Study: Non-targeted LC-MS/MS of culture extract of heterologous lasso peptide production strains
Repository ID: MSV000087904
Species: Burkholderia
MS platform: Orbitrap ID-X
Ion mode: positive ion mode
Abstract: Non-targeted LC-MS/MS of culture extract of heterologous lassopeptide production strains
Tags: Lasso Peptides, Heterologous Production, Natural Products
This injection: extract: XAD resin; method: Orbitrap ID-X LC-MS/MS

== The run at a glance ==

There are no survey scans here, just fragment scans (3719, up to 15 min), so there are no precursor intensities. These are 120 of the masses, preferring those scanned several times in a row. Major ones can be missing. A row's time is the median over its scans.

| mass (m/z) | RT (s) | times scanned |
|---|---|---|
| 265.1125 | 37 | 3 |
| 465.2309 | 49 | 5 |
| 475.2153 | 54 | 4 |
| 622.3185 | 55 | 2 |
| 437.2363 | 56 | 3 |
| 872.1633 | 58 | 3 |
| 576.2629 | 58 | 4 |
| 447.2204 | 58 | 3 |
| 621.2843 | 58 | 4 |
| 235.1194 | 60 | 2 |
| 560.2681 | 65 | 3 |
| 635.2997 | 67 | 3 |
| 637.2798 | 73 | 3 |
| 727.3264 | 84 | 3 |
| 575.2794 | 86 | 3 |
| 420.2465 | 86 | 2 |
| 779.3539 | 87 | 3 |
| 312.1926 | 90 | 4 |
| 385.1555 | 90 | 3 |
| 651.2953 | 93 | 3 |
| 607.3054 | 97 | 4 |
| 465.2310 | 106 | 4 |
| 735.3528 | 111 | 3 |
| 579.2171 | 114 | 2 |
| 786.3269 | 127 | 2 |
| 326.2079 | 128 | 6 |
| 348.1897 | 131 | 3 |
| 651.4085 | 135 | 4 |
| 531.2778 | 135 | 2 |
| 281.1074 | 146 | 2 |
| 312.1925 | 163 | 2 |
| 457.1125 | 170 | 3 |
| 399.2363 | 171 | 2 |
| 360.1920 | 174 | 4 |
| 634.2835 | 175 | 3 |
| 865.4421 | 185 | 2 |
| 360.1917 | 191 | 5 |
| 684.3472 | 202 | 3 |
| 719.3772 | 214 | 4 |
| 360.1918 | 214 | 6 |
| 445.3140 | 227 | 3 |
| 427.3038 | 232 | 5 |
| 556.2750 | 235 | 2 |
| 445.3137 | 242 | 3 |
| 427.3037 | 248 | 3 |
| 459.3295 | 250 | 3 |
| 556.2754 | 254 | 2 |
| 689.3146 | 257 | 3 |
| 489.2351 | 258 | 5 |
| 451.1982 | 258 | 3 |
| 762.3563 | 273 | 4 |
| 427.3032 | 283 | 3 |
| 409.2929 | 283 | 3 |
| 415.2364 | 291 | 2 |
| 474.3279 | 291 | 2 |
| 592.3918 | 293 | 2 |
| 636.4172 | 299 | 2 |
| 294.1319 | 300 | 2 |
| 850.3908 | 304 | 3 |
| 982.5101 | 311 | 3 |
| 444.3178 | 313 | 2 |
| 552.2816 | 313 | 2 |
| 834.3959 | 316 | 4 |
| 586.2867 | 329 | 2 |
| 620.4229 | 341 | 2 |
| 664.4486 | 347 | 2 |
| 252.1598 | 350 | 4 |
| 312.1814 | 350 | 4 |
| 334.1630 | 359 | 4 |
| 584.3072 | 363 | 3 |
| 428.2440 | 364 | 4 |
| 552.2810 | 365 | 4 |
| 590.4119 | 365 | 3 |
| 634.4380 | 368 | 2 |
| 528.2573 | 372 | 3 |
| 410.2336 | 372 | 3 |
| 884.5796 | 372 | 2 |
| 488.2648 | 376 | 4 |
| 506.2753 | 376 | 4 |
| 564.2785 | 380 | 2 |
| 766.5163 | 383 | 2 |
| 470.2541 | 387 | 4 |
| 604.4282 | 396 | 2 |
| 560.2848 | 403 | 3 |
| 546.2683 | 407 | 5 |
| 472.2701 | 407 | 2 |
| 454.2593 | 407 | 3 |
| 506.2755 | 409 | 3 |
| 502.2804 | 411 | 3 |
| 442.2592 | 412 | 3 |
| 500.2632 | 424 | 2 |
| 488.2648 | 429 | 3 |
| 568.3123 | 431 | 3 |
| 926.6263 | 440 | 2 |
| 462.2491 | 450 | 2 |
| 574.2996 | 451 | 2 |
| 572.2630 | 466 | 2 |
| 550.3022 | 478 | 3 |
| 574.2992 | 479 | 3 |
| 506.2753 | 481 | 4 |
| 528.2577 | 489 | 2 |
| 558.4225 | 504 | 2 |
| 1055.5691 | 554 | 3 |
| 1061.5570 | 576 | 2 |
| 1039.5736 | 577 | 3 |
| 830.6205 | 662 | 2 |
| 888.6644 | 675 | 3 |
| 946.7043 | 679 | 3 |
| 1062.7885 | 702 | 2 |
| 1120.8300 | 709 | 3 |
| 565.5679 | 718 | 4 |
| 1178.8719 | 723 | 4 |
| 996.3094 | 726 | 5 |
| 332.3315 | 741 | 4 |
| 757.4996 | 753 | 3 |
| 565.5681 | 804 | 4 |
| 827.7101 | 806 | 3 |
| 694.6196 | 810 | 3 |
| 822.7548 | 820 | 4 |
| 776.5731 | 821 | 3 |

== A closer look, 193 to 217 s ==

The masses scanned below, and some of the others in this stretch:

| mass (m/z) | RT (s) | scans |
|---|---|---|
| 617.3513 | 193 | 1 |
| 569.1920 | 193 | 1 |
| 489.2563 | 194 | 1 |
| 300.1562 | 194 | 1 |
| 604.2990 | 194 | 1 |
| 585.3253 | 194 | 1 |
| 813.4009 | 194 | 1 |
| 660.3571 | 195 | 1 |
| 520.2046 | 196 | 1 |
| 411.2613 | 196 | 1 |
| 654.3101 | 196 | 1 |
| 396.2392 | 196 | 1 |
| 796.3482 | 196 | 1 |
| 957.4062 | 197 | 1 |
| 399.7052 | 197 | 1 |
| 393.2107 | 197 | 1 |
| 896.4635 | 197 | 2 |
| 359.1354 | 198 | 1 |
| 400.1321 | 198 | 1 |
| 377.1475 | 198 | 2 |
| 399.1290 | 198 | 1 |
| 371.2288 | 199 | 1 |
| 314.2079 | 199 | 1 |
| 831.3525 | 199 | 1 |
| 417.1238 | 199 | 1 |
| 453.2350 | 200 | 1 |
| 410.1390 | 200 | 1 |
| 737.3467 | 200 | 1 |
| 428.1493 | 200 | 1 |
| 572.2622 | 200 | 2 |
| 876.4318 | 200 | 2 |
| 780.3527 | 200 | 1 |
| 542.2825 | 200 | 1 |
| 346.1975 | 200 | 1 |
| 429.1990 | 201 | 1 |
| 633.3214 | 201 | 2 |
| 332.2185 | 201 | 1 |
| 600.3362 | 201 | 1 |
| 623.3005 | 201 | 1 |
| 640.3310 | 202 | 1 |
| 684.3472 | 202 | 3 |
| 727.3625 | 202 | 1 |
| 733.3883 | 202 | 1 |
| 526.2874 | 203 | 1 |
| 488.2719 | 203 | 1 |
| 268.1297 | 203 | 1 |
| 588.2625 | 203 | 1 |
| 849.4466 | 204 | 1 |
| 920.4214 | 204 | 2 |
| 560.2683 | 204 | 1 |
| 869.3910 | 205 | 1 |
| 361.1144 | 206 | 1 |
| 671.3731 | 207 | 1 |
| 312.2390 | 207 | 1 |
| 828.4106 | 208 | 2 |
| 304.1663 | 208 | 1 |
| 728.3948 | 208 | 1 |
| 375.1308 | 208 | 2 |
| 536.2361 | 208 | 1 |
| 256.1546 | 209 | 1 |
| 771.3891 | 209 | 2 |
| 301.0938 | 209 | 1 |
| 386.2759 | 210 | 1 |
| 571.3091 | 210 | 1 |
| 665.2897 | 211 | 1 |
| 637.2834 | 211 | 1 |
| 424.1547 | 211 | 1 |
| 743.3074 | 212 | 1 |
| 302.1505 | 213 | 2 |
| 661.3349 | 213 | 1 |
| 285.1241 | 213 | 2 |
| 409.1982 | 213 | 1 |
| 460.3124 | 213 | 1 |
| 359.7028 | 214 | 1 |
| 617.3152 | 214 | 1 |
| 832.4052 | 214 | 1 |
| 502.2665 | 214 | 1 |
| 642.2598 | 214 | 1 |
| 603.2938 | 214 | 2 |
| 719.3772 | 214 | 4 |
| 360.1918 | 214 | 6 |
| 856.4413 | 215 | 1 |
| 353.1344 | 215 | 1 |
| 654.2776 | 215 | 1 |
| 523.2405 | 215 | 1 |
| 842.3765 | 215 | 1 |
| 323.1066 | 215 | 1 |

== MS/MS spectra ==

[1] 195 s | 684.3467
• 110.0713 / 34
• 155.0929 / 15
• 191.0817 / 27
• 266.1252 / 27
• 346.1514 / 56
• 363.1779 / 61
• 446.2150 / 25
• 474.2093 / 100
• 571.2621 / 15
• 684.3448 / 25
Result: Ion formula probably C32H46N9O8+. Estimated probability 0.64.
Fragment ions:
110.0713 C5H8N3+
155.0929 C6H11N4O+
191.0817 C10H11N2O2+
266.1252 C11H16N5O3+
446.2150 C20H28N7O5+
474.2093 C21H28N7O6+
571.2621 C26H35N8O7+ (loss of C6H11NO)
684.3448 C32H46N9O8+ precursor

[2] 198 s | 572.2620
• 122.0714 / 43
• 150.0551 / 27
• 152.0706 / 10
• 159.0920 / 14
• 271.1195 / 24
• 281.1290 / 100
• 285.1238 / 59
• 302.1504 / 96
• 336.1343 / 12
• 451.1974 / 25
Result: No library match. Tentative formulas, best first: C29H38N3O9+, score 0.12. Small ions: 159.0920 C10H11N2+, 152.0706 C8H10NO2+, 122.0714 C6H8N3+.

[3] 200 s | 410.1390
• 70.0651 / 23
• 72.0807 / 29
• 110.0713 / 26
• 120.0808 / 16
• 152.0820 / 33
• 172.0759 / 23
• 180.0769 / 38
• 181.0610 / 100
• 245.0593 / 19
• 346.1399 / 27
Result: Ion formula probably C18H24N3O6S+. Estimated probability 0.56.
Fragment ions:
70.0651 C4H8N+
72.0807 C4H10N+
110.0713 C5H8N3+
120.0808 C8H10N+
152.0820 C7H10N3O+
172.0759 C11H10NO+
180.0769 C8H10N3O2+
181.0610 C8H9N2O3+
346.1399 C17H20N3O5+ (loss of CH4OS)

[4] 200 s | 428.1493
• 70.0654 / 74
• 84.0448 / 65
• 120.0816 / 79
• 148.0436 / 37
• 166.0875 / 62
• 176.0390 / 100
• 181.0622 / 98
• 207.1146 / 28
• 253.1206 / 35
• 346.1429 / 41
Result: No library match. Formula: undetermined. Small ions: 120.0816 C8H10N+, 84.0448 C4H6NO+, 70.0654 C4H8N+. Commonly read as 120.0816 (phenylalanine immonium), 84.0448 (glutamate or glutamine fragment), 70.0654 (proline immonium), though other structures fit.

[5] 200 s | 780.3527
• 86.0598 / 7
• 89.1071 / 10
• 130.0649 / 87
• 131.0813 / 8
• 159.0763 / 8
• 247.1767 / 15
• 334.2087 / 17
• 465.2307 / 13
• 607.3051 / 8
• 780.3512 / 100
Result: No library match. Formula: undetermined. Small ions: 159.0763 C6H11N2O3+, 131.0813 C5H11N2O2+, 130.0649 C9H8N+, 89.1071 C4H13N2+, 86.0598 C4H8NO+. Commonly read as 130.0649 (indole methylene), though other structures fit.

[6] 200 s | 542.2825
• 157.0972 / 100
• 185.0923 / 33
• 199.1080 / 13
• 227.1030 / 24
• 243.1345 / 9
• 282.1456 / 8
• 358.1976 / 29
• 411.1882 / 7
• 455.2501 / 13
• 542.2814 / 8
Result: C24H40N5O9+; most likely C24H39N5O9 as [M+H]+. No structure assigned. Estimated probability 1.00. Class: Polypeptides.
Fragment ions:
157.0972 C7H13N2O2+
185.0923 C8H13N2O3+
199.1080 C9H15N2O3+
227.1030 C10H15N2O4+
243.1345 C11H19N2O4+
282.1456 C13H20N3O4+
358.1976 C16H28N3O6+ (loss of C8H12N2O3)
411.1882 C18H27N4O7+ (loss of C6H13NO2)
455.2501 C21H35N4O7+ (loss of C3H5NO2)
542.2814 C24H40N5O9+ precursor
Structure candidates for C24H39N5O9 [M+H]+, most likely first:
CC(C)CC(NC(=O)C(CCC(=O)O)NC(=O)C1CCCN1C(=O)C1CCCN1C(=O)C(N)CO)C(=O)O (in silico) 12%
CCC(C)C(NC(=O)C(CCC(=O)O)NC(=O)C1CCCN1C(=O)C1CCCN1C(=O)C(N)CO)C(=O)O (in silico) 8%
other 80%

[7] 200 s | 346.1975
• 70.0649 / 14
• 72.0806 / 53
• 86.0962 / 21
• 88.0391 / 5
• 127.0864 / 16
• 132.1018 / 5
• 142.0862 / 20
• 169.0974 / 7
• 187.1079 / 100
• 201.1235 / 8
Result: [M+H]+ of C15H27N3O6; a weak lead is Asp-Val-Leu, CC(C)CC(NC(=O)C(NC(=O)C(N)CC(=O)O)C(C)C)C(=O)O or something close to it. Estimated probability 0.51. Class: Polypeptides.
Fragment ions:
70.0649 C4H8N+
72.0806 C4H10N+
86.0962 C5H12N+
88.0391 C3H6NO2+
127.0864 C6H11N2O+
132.1018 C6H14NO2+
142.0862 C7H12NO2+
169.0974 C8H13N2O2+ (loss of C7H15NO4)
187.1079 C8H15N2O3+ (loss of C7H13NO3)
201.1235 C9H17N2O3+ (loss of C6H11NO3)
Structure candidates for C15H27N3O6 [M+H]+, most likely first:
Asp-Val-Leu, CC(C)CC(NC(=O)C(NC(=O)C(N)CC(=O)O)C(C)C)C(=O)O 29%
Asp-Val-Ile, CCC(C)C(NC(=O)C(NC(=O)C(N)CC(=O)O)C(C)C)C(=O)O 12%
other 59%

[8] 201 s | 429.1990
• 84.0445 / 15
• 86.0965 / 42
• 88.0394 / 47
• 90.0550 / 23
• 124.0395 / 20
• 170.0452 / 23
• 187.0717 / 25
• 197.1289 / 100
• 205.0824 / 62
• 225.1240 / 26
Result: C18H29N4O8+; most likely C18H28N4O8 as [M+H]+. No structure assigned. Estimated probability 0.99. Class: Polypeptides.
Fragment ions:
84.0445 C4H6NO+
86.0965 C5H12N+
88.0394 C3H6NO2+
90.0550 C3H8NO2+
124.0395 C6H6NO2+
170.0452 C7H8NO4+
187.0717 C7H11N2O4+
197.1289 C10H17N2O2+
205.0824 C7H13N2O5+
225.1240 C11H17N2O3+

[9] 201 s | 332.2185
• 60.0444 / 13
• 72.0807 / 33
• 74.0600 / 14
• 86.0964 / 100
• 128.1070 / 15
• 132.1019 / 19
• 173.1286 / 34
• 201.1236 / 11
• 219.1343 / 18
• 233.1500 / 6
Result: C15H30N3O5+; most likely C15H29N3O5 as [M+H]+. No structure assigned. Estimated probability 0.97.
Fragment ions:
60.0444 C2H6NO+
72.0807 C4H10N+
74.0600 C3H8NO+
86.0964 C5H12N+
128.1070 C7H14NO+
132.1019 C6H14NO2+
173.1286 C8H17N2O2+ (loss of C7H13NO3)
201.1236 C9H17N2O3+ (loss of C6H13NO2)
219.1343 C9H19N2O4+ (loss of C6H11NO)
233.1500 C10H21N2O4+ (loss of C5H9NO)
Structure candidates for C15H29N3O5 [M+H]+, most likely first:
Ile-Ser-Ile, CCC(C)C(N)C(=O)NC(CO)C(=O)NC(C(=O)O)C(C)CC 11%
Leu-Ser-Leu, CC(C)CC(N)C(=O)NC(CO)C(=O)NC(CC(C)C)C(=O)O 6%
Ile-Ser-Leu, CCC(C)C(N)C(=O)NC(CO)C(=O)NC(CC(C)C)C(=O)O 4%
Leu-Ser-Ile, CCC(C)C(NC(=O)C(CO)NC(=O)C(N)CC(C)C)C(=O)O 4%
other 75%

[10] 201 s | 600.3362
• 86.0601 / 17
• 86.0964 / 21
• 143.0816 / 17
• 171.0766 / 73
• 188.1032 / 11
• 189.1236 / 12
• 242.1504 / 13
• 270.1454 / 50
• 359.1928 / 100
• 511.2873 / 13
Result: C26H46N7O9+; most likely C26H45N7O9 as [M+H]+. No structure assigned. Estimated probability 0.93.
Fragment ions:
86.0601 C4H8NO+
86.0964 C5H12N+
143.0816 C6H11N2O2+
171.0766 C7H11N2O3+
188.1032 C7H14N3O3+
189.1236 C8H17N2O3+
242.1504 C11H20N3O3+
359.1928 C15H27N4O6+
511.2873 C23H39N6O7+ (loss of C3H7NO2)

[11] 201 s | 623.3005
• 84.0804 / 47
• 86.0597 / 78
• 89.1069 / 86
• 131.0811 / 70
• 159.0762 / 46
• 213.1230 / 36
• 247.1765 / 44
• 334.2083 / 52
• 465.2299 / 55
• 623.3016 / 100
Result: [M+H]+ of C23H42N8O12; a weak lead is Malleobactin B, NCCCCNC(=O)C(CCCN(O)C=O)NC(=O)C(CO)NC(=O)C(NC(=O)C(CCCNO)NC=O)C(O)C(=O)O or something close to it. Estimated probability 0.50. Class: Carboxylic acids and derivatives.
Fragment ions:
84.0804 C5H10N+
86.0597 C4H8NO+
89.1069 C4H13N2+
131.0811 C5H11N2O2+
159.0762 C6H11N2O3+
213.1230 C10H17N2O3+
247.1765 C10H23N4O3+
334.2083 C13H28N5O5+
465.2299 C17H33N6O9+ (loss of C6H10N2O3)
623.3016 C23H43N8O12+ precursor

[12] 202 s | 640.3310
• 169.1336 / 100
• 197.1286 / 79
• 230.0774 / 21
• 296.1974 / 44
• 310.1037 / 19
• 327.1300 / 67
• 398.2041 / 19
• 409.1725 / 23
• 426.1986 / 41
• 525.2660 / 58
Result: Ion formula probably C28H46N7O10+. Estimated probability 0.57.
Fragment ions:
169.1336 C9H17N2O+
197.1286 C10H17N2O2+
230.0774 C8H12N3O5+
296.1974 C15H26N3O3+
398.2041 C17H28N5O6+
409.1725 C18H25N4O7+
426.1986 C18H28N5O7+
525.2660 C23H37N6O8+ (loss of C5H9NO2)

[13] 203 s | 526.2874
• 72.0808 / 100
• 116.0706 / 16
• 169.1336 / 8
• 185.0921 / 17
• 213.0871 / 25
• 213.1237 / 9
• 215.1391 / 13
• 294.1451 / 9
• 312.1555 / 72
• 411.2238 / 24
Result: C24H40N5O8+; most likely C24H39N5O8 as [M+H]+. No structure assigned. Estimated probability 0.80.
Fragment ions:
72.0808 C4H10N+
116.0706 C5H10NO2+
169.1336 C9H17N2O+
185.0921 C8H13N2O3+
213.0871 C9H13N2O4+
213.1237 C10H17N2O3+
215.1391 C10H19N2O3+
294.1451 C14H20N3O4+
312.1555 C14H22N3O5+
411.2238 C19H31N4O6+ (loss of C5H9NO2)
Structure candidates for C24H39N5O8 [M+H]+, most likely first:
CC(C)C(N)C(=O)N1CCCC1C(=O)NC(CC(=O)O)C(=O)NC(C(=O)N1CCCC1C(=O)O)C(C)C (in silico) 12%
other 88%

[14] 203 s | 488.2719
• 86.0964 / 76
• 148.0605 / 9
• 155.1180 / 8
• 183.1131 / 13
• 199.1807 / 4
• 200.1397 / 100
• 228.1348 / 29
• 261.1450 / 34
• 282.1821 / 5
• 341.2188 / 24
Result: C21H38N5O8+; most likely C21H37N5O8 as [M+H]+. No structure assigned. Estimated probability 0.99.
Fragment ions:
86.0964 C5H12N+
148.0605 C5H10NO4+
155.1180 C8H15N2O+
183.1131 C9H15N2O2+
199.1807 C11H23N2O+
200.1397 C9H18N3O2+
228.1348 C10H18N3O3+
261.1450 C11H21N2O5+
282.1821 C14H24N3O3+
341.2188 C16H29N4O4+ (loss of C5H9NO4)

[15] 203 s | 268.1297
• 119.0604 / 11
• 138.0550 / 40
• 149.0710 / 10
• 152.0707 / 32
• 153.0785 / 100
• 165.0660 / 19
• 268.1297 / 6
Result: C12H18N3O4+; most likely C12H17N3O4 as [M+H]+. No structure assigned. Estimated probability 0.73.
Fragment ions:
119.0604 C7H7N2+ (loss of C5H11NO4)
138.0550 C7H8NO2+ (loss of C5H10N2O2)
149.0710 C8H9N2O+ (loss of C4H9NO3)
152.0707 C8H10NO2+ (loss of C4H8N2O2)
153.0785 C8H11NO2+•
165.0660 C8H9N2O2+ (loss of C4H9NO2)
268.1297 C12H18N3O4+ precursor

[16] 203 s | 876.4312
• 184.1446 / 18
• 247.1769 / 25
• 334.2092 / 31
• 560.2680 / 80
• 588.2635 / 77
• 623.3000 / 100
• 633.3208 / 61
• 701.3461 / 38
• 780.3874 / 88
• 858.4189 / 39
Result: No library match. Formula: undetermined. Precursor loses H2O to 858.4189.

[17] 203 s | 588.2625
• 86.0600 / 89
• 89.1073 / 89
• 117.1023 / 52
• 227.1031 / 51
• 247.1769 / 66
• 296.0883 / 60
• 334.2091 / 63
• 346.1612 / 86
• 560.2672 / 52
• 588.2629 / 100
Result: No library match. Tentative formulas, best first: C22H42N3O15+, score 0.23. Precursor loses CO to 560.2672. Small ions: 117.1023 C5H13N2O+, 89.1073 C4H13N2+, 86.0600 C4H8NO+.

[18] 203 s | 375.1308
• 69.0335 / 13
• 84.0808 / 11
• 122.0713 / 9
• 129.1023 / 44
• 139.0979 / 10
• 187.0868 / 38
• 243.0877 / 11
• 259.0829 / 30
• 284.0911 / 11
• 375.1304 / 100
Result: C17H19N4O6+; most likely C17H18N4O6 as [M+H]+. No structure assigned. Estimated probability 0.86. Class: Pteridines and derivatives.
Fragment ions:
69.0335 C4H5O+
84.0808 C5H10N+
122.0713 C6H8N3+
129.1023 C6H13N2O+
139.0979 C6H11N4+
187.0868 C11H11N2O+ (loss of C6H8N2O5)
243.0877 C12H11N4O2+ (loss of C5H8O4)
259.0829 C12H11N4O3+ (loss of C5H8O3)
284.0911 C16H14NO4+ (loss of CH5N3O2)
375.1304 C17H19N4O6+ precursor

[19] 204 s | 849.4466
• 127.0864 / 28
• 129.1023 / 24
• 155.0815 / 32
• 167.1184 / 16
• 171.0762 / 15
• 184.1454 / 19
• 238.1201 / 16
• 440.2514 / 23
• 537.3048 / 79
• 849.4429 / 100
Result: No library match. Formula: undetermined. Small ions: 171.0762 C7H11N2O3+, 167.1184 C9H15N2O+, 155.0815 C7H11N2O2+, 129.1023 C6H13N2O+, 127.0864 C6H11N2O+.

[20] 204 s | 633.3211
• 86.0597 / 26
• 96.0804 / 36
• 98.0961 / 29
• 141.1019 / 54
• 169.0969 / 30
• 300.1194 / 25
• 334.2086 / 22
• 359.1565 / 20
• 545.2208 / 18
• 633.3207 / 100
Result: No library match. Formula: undetermined. Small ions: 98.0961 C6H12N+, 96.0804 C6H10N+, 86.0597 C4H8NO+.

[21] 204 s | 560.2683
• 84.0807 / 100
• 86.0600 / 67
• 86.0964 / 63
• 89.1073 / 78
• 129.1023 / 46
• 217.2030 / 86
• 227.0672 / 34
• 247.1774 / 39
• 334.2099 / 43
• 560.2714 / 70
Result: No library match. Formula: undetermined. Small ions: 129.1023 C6H13N2O+, 89.1073 C4H13N2+, 86.0964 C5H12N+, 86.0600 C4H8NO+, 84.0807 C5H10N+. Commonly read as 86.0964 (leucine or isoleucine immonium), 84.0807 (lysine or pipecolate immonium), though other structures fit.

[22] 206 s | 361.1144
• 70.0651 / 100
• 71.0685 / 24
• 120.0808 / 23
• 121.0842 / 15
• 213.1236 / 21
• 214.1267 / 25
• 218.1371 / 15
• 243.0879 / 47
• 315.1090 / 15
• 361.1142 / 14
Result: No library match. Tentative formulas, best first: C16H17N4O6+, score 0.16. Precursor loses CH2O2 to 315.1090. Small ions: 120.0808 C8H10N+, 70.0651 C4H8N+. Commonly read as 120.0808 (phenylalanine immonium), 70.0651 (proline immonium), though other structures fit.

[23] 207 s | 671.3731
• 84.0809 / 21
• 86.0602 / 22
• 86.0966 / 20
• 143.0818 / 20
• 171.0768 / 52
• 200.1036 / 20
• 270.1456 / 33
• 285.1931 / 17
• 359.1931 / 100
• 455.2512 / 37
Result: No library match. Formula: undetermined. Small ions: 171.0768 C7H11N2O3+, 143.0818 C6H11N2O2+, 86.0966 C5H12N+, 86.0602 C4H8NO+, 84.0809 C5H10N+. Commonly read as 86.0966 (leucine or isoleucine immonium), 84.0809 (lysine or pipecolate immonium), though other structures fit.

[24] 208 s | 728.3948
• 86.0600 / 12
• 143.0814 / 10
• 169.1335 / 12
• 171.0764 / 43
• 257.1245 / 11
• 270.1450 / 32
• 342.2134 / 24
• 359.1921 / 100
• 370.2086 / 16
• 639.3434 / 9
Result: C31H54N9O11+; most likely C31H53N9O11 as [M+H]+. No structure assigned. Estimated probability 0.81.
Fragment ions:
86.0600 C4H8NO+
143.0814 C6H11N2O2+
169.1335 C9H17N2O+
171.0764 C7H11N2O3+
257.1245 C10H17N4O4+
270.1450 C12H20N3O4+

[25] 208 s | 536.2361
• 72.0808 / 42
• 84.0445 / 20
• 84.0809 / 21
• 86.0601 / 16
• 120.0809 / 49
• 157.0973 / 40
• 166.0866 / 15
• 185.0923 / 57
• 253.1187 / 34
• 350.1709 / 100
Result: C24H34N5O9+; most likely C24H33N5O9 as [M+H]+. No structure assigned. Estimated probability 0.90. Class: Polypeptides.
Fragment ions:
72.0808 C4H10N+
84.0445 C4H6NO+
84.0809 C5H10N+
86.0601 C4H8NO+
120.0809 C8H10N+
157.0973 C7H13N2O2+
166.0866 C9H12NO2+
185.0923 C8H13N2O3+
253.1187 C12H17N2O4+
350.1709 C17H24N3O5+ (loss of C7H10N2O4)
Structure candidates for C24H33N5O9 [M+H]+, most likely first:
CC(NC(=O)C(N)CC(=O)O)C(=O)N1CCCC1C(=O)NC(CO)C(=O)NC(Cc1ccccc1)C(=O)O (in silico) 12%
CC(N)C(=O)NC(CC(=O)O)C(=O)N1CCCC1C(=O)NC(CO)C(=O)NC(Cc1ccccc1)C(=O)O (in silico) 6%
other 82%

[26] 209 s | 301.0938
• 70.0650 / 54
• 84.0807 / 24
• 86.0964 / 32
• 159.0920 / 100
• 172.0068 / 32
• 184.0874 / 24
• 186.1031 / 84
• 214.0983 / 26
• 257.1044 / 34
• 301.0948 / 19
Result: Ion formula probably C14H13N4O4+. The call may need more than this one scan. Estimated probability 0.69.
Fragment ions:
70.0650 C4H8N+
159.0920 C10H11N2+ (loss of C4H2N2O4)
184.0874 C11H10N3+ (loss of C3H3NO4)
186.1031 C11H12N3+ (loss of C3HNO4)
214.0983 C12H12N3O+ (loss of C2HNO3)
257.1044 C13H13N4O2+ (loss of CO2)
301.0948 C14H13N4O4+ precursor
Structure candidates for C14H12N4O4 [M+H]+, most likely first:
2-(7,8-dimethyl-2,4-dioxobenzo[g]pteridin-10-yl)acetic acid, Cc1cc2nc3c(=O)[nH]c(=O)nc-3n(CC(=O)O)c2cc1C 38%
other 62%

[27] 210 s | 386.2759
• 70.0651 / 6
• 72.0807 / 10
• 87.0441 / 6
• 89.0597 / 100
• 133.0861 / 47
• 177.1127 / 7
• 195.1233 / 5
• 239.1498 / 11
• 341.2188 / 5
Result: Ion formula probably C17H40NO8+. Estimated probability 0.54.
Fragment ions:
87.0441 C4H7O2+
89.0597 C4H9O2+
177.1127 C8H17O4+
195.1233 C8H19O5+ (loss of C9H21NO3)
239.1498 C10H23O6+ (loss of C7H17NO2)
Structure candidates for C17H36O8 [M+NH4]+, most likely first:
CC(C)OCCOCCOCCOCCOCCOCCOCCO 34%
other 66%

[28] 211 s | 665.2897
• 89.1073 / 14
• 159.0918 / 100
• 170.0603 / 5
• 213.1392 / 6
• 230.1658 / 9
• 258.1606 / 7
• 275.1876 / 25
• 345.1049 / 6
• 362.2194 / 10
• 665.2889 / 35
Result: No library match. Formula: undetermined. Small ions: 159.0918 C10H11N2+, 89.1073 C4H13N2+. Commonly read as 159.0918 (tryptophan immonium), though other structures fit.

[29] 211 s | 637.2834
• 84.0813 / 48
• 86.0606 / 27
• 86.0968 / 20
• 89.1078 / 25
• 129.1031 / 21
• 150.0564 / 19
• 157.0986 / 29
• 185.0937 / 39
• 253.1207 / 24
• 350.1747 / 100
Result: C28H41N6O11+; most likely C28H40N6O11 as [M+H]+. No structure assigned. Estimated probability 0.84. Class: Polypeptides. This scan alone may not settle the call.
Fragment ions:
84.0813 C5H10N+
86.0606 C4H8NO+
86.0968 C5H12N+
89.1078 C4H13N2+
129.1031 C6H13N2O+
253.1207 C13H13N6+
350.1747 C22H24NO3+

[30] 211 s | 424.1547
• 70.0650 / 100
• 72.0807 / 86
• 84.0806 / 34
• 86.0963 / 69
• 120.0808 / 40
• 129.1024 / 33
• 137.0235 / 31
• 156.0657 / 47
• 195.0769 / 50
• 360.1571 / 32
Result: Ion formula probably C19H26N3O6S+. Estimated probability 0.56.
Fragment ions:
70.0650 C4H8N+
72.0807 C4H10N+
84.0806 C5H10N+
86.0963 C5H12N+
120.0808 C8H10N+
129.1024 C6H13N2O+
137.0235 C7H5O3+
156.0657 C7H10NO3+
195.0769 C9H11N2O3+
360.1571 C18H22N3O5+ (loss of CH4OS)

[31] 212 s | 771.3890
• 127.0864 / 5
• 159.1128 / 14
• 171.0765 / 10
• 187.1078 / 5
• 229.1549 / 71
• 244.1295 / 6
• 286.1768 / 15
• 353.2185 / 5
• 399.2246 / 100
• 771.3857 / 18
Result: Ion formula probably C33H55N8O13+. Estimated probability 0.54.
Fragment ions:
127.0864 C6H11N2O+
159.1128 C7H15N2O2+
171.0765 C7H11N2O3+
187.1078 C8H15N2O3+
229.1549 C11H21N2O3+
244.1295 C10H18N3O4+
771.3857 C33H55N8O13+ precursor

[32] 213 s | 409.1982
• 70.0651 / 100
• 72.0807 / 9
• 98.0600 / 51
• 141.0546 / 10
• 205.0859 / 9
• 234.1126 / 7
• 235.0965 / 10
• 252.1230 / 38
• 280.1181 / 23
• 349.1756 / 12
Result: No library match. Tentative formulas, best first: C20H29N2O7+, score 0.52. The first would be C20H28N2O7 as [M+H]+. Assuming C20H29N2O7+: peaks explained: 349.1756 C18H25N2O5+, 280.1181 C14H18NO5+, 252.1230 C13H18NO4+, 235.0965 C13H15O4+, 234.1126 C13H16NO3+, 205.0859 C12H13O3+, 141.0546 C7H9O3+, 98.0600 C5H8NO+, 72.0807 C4H10N+, 70.0651 C4H8N+. Precursor loses C2H4O2 to 349.1756.

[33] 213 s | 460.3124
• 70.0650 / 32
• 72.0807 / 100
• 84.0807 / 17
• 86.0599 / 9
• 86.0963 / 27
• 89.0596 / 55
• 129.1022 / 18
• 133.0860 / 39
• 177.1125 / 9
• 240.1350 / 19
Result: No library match. Formula: undetermined. Small ions: 129.1022 C6H13N2O+, 89.0596 C4H9O2+, 86.0963 C5H12N+, 86.0599 C4H8NO+, 84.0807 C5H10N+, 72.0807 C4H10N+, 70.0650 C4H8N+. Commonly read as 89.0596 (polyethylene glycol unit), 86.0963 (leucine or isoleucine immonium), 84.0807 (lysine or pipecolate immonium), though other structures fit.

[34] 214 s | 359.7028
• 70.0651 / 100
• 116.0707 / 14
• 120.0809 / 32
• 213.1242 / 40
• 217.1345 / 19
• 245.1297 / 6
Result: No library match. Formula: undetermined. Small ions: 120.0809 C8H10N+, 116.0707 C5H10NO2+, 70.0651 C4H8N+. Commonly read as 120.0809 (phenylalanine immonium), 70.0651 (proline immonium), though other structures fit.

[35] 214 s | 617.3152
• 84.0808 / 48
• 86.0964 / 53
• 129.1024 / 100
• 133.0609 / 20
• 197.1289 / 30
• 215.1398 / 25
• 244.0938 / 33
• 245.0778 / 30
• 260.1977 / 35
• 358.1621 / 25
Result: Ion formula probably C26H45N6O11+. The call may need more than this one scan. Estimated probability 0.56.
Fragment ions:
84.0808 C5H10N+
86.0964 C5H12N+
129.1024 C6H13N2O+
133.0609 C4H9N2O3+
197.1289 C10H17N2O2+
215.1398 C10H19N2O3+
244.0938 C9H14N3O5+
260.1977 C12H26N3O3+
358.1621 C15H24N3O7+

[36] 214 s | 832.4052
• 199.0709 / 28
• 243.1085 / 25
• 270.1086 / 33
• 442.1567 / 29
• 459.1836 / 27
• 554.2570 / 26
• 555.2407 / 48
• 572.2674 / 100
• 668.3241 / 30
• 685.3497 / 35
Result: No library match. Formula: undetermined.

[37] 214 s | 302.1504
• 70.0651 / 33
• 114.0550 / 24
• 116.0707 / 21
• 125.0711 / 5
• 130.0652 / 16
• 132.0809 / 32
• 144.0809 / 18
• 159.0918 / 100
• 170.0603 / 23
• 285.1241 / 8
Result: Tentative: trp-pro (C16H19N3O3, [M+H]+), NC(Cc1c[nH]c2ccccc12)C(=O)N1CCCC1C(=O)O, or a close isomer. Compound class: Organic acids and derivatives > Carboxylic acids and derivatives.
Fragment ions:
132.0809 C9H10N+ (loss of C7H10N2O3)
144.0809 C10H10N+ (loss of C6H10N2O3)
159.0918 C10H11N2+ (loss of C6H9NO3)
170.0603 C11H8NO+ (loss of C5H12N2O2)
285.1241 C16H17N2O3+ (loss of NH3)

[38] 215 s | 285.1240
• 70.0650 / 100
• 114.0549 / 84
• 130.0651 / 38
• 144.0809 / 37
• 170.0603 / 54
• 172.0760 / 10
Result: Appears at about the same time as scan 37, and together they fit one molecule, C16H19N3O3, as [M+H]+ there and [M+H-NH3]+ here. The ion is then C16H17N2O3+.
Fragment ions:
70.0650 C4H8N+
114.0549 C5H8NO2+ (loss of C11H9NO)
130.0651 C9H8N+ (loss of C7H9NO3)
144.0809 C10H10N+ (loss of C6H7NO3)
170.0603 C11H8NO+ (loss of C5H9NO2)
172.0760 C11H10NO+ (loss of C5H7NO2)

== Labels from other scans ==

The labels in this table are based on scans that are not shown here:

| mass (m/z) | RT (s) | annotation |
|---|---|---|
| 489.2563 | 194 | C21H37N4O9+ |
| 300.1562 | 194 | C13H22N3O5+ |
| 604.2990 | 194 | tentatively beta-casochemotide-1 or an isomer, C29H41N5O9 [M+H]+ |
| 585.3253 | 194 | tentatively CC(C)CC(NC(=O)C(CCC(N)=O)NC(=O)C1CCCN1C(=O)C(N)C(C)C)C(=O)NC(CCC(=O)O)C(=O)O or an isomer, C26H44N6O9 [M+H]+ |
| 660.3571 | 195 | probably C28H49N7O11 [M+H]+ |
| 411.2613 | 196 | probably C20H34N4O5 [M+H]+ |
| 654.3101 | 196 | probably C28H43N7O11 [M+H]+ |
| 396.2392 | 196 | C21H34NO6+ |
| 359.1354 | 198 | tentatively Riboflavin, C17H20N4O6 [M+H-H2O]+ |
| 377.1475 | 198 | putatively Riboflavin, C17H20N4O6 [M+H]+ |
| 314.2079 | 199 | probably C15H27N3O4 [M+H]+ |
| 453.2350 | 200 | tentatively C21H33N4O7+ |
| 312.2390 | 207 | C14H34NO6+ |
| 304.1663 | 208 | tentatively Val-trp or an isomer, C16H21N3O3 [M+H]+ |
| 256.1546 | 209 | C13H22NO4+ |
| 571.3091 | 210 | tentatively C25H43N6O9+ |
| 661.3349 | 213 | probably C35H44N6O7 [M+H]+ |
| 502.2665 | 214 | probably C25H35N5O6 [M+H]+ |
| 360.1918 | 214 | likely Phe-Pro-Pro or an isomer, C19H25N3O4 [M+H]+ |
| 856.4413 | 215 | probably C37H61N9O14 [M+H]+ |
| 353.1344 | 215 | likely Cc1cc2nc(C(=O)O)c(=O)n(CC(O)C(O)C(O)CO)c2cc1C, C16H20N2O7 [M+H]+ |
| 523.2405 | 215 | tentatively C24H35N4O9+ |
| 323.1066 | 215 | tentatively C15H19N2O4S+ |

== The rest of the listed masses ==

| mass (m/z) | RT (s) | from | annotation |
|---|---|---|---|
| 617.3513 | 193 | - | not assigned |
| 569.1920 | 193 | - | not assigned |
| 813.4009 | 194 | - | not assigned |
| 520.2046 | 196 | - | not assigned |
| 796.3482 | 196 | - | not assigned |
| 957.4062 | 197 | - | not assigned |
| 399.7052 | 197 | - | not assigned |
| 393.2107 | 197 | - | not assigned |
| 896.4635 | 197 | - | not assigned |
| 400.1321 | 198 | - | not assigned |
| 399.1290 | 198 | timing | probably [M+Na]+ of the molecule that gives 377.1475 (putatively Riboflavin) |
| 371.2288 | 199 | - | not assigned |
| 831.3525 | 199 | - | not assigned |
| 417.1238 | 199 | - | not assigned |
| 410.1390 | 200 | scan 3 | tentatively C18H24N3O6S+ |
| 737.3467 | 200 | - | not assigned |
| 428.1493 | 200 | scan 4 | not assigned |
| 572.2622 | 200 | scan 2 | not assigned |
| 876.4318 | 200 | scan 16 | not assigned |
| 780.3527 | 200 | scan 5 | not assigned |
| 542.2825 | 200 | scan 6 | probably C24H39N5O9 [M+H]+ |
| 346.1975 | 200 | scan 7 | tentatively Asp-Val-Leu or an isomer, C15H27N3O6 [M+H]+ |
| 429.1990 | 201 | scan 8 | probably C18H28N4O8 [M+H]+ |
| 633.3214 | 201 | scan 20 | not assigned |
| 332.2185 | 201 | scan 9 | probably C15H29N3O5 [M+H]+ |
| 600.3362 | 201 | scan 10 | probably C26H45N7O9 [M+H]+ |
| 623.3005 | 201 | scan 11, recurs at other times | tentatively Malleobactin B or an isomer, C23H42N8O12 [M+H]+ (perhaps background, or a peak's tail) |
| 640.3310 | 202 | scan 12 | tentatively C28H46N7O10+ |
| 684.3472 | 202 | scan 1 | tentatively C32H46N9O8+ |
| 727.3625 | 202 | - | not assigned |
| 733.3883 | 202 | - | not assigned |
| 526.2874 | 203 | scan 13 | probably C24H39N5O8 [M+H]+ |
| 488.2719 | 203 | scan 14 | probably C21H37N5O8 [M+H]+ |
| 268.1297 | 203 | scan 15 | probably C12H17N3O4 [M+H]+ |
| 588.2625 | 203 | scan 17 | not assigned |
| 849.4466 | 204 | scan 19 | not assigned |
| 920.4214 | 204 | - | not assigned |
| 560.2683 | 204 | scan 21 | not assigned |
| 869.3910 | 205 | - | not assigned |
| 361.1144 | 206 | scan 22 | not assigned |
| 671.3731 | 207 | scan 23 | not assigned |
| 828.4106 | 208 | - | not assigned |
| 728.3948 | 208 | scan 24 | probably C31H53N9O11 [M+H]+ |
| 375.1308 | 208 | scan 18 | probably C17H18N4O6 [M+H]+ |
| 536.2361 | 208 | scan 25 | probably C24H33N5O9 [M+H]+ |
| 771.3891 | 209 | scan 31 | tentatively C33H55N8O13+ |
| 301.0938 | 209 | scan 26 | tentatively C14H13N4O4+ |
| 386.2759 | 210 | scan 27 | tentatively C17H40NO8+ |
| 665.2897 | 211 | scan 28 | not assigned |
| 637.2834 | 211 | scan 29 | probably C28H40N6O11 [M+H]+ |
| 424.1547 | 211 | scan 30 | tentatively C19H26N3O6S+ |
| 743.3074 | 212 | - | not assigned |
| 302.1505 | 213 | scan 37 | tentatively trp-pro or an isomer, C16H19N3O3 [M+H]+ |
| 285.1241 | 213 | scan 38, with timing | probably [M+H-NH3]+ of the molecule that gives 302.1505 (tentatively trp-pro or an isomer) |
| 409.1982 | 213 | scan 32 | not assigned |
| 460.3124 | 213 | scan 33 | not assigned |
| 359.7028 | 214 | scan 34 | not assigned |
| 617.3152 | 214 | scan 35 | tentatively C26H45N6O11+ |
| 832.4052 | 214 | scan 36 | not assigned |
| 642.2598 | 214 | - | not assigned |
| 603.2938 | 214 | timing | probably [2M+H]+ of the molecule that gives 302.1505 (tentatively trp-pro or an isomer) |
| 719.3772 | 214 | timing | probably [2M+H]+ of the molecule that gives 360.1918 (likely Phe-Pro-Pro or an isomer) |
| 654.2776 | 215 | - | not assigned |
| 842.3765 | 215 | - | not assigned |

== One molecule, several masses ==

- At 198 s, 2 masses probably come from one molecule, putatively Riboflavin (C17H20N4O6): 377.1475 [M+H]+ and 399.1290 [M+Na]+.
- At 213 s, 3 masses probably come from one molecule, tentatively trp-pro or an isomer (C16H19N3O3): 302.1505 [M+H]+, 603.2938 [2M+H]+ and 285.1241 [M+H-NH3]+.
- At 214 s, 2 masses probably come from one molecule, likely Phe-Pro-Pro or an isomer (C19H25N3O4): 360.1918 [M+H]+ and 719.3772 [2M+H]+.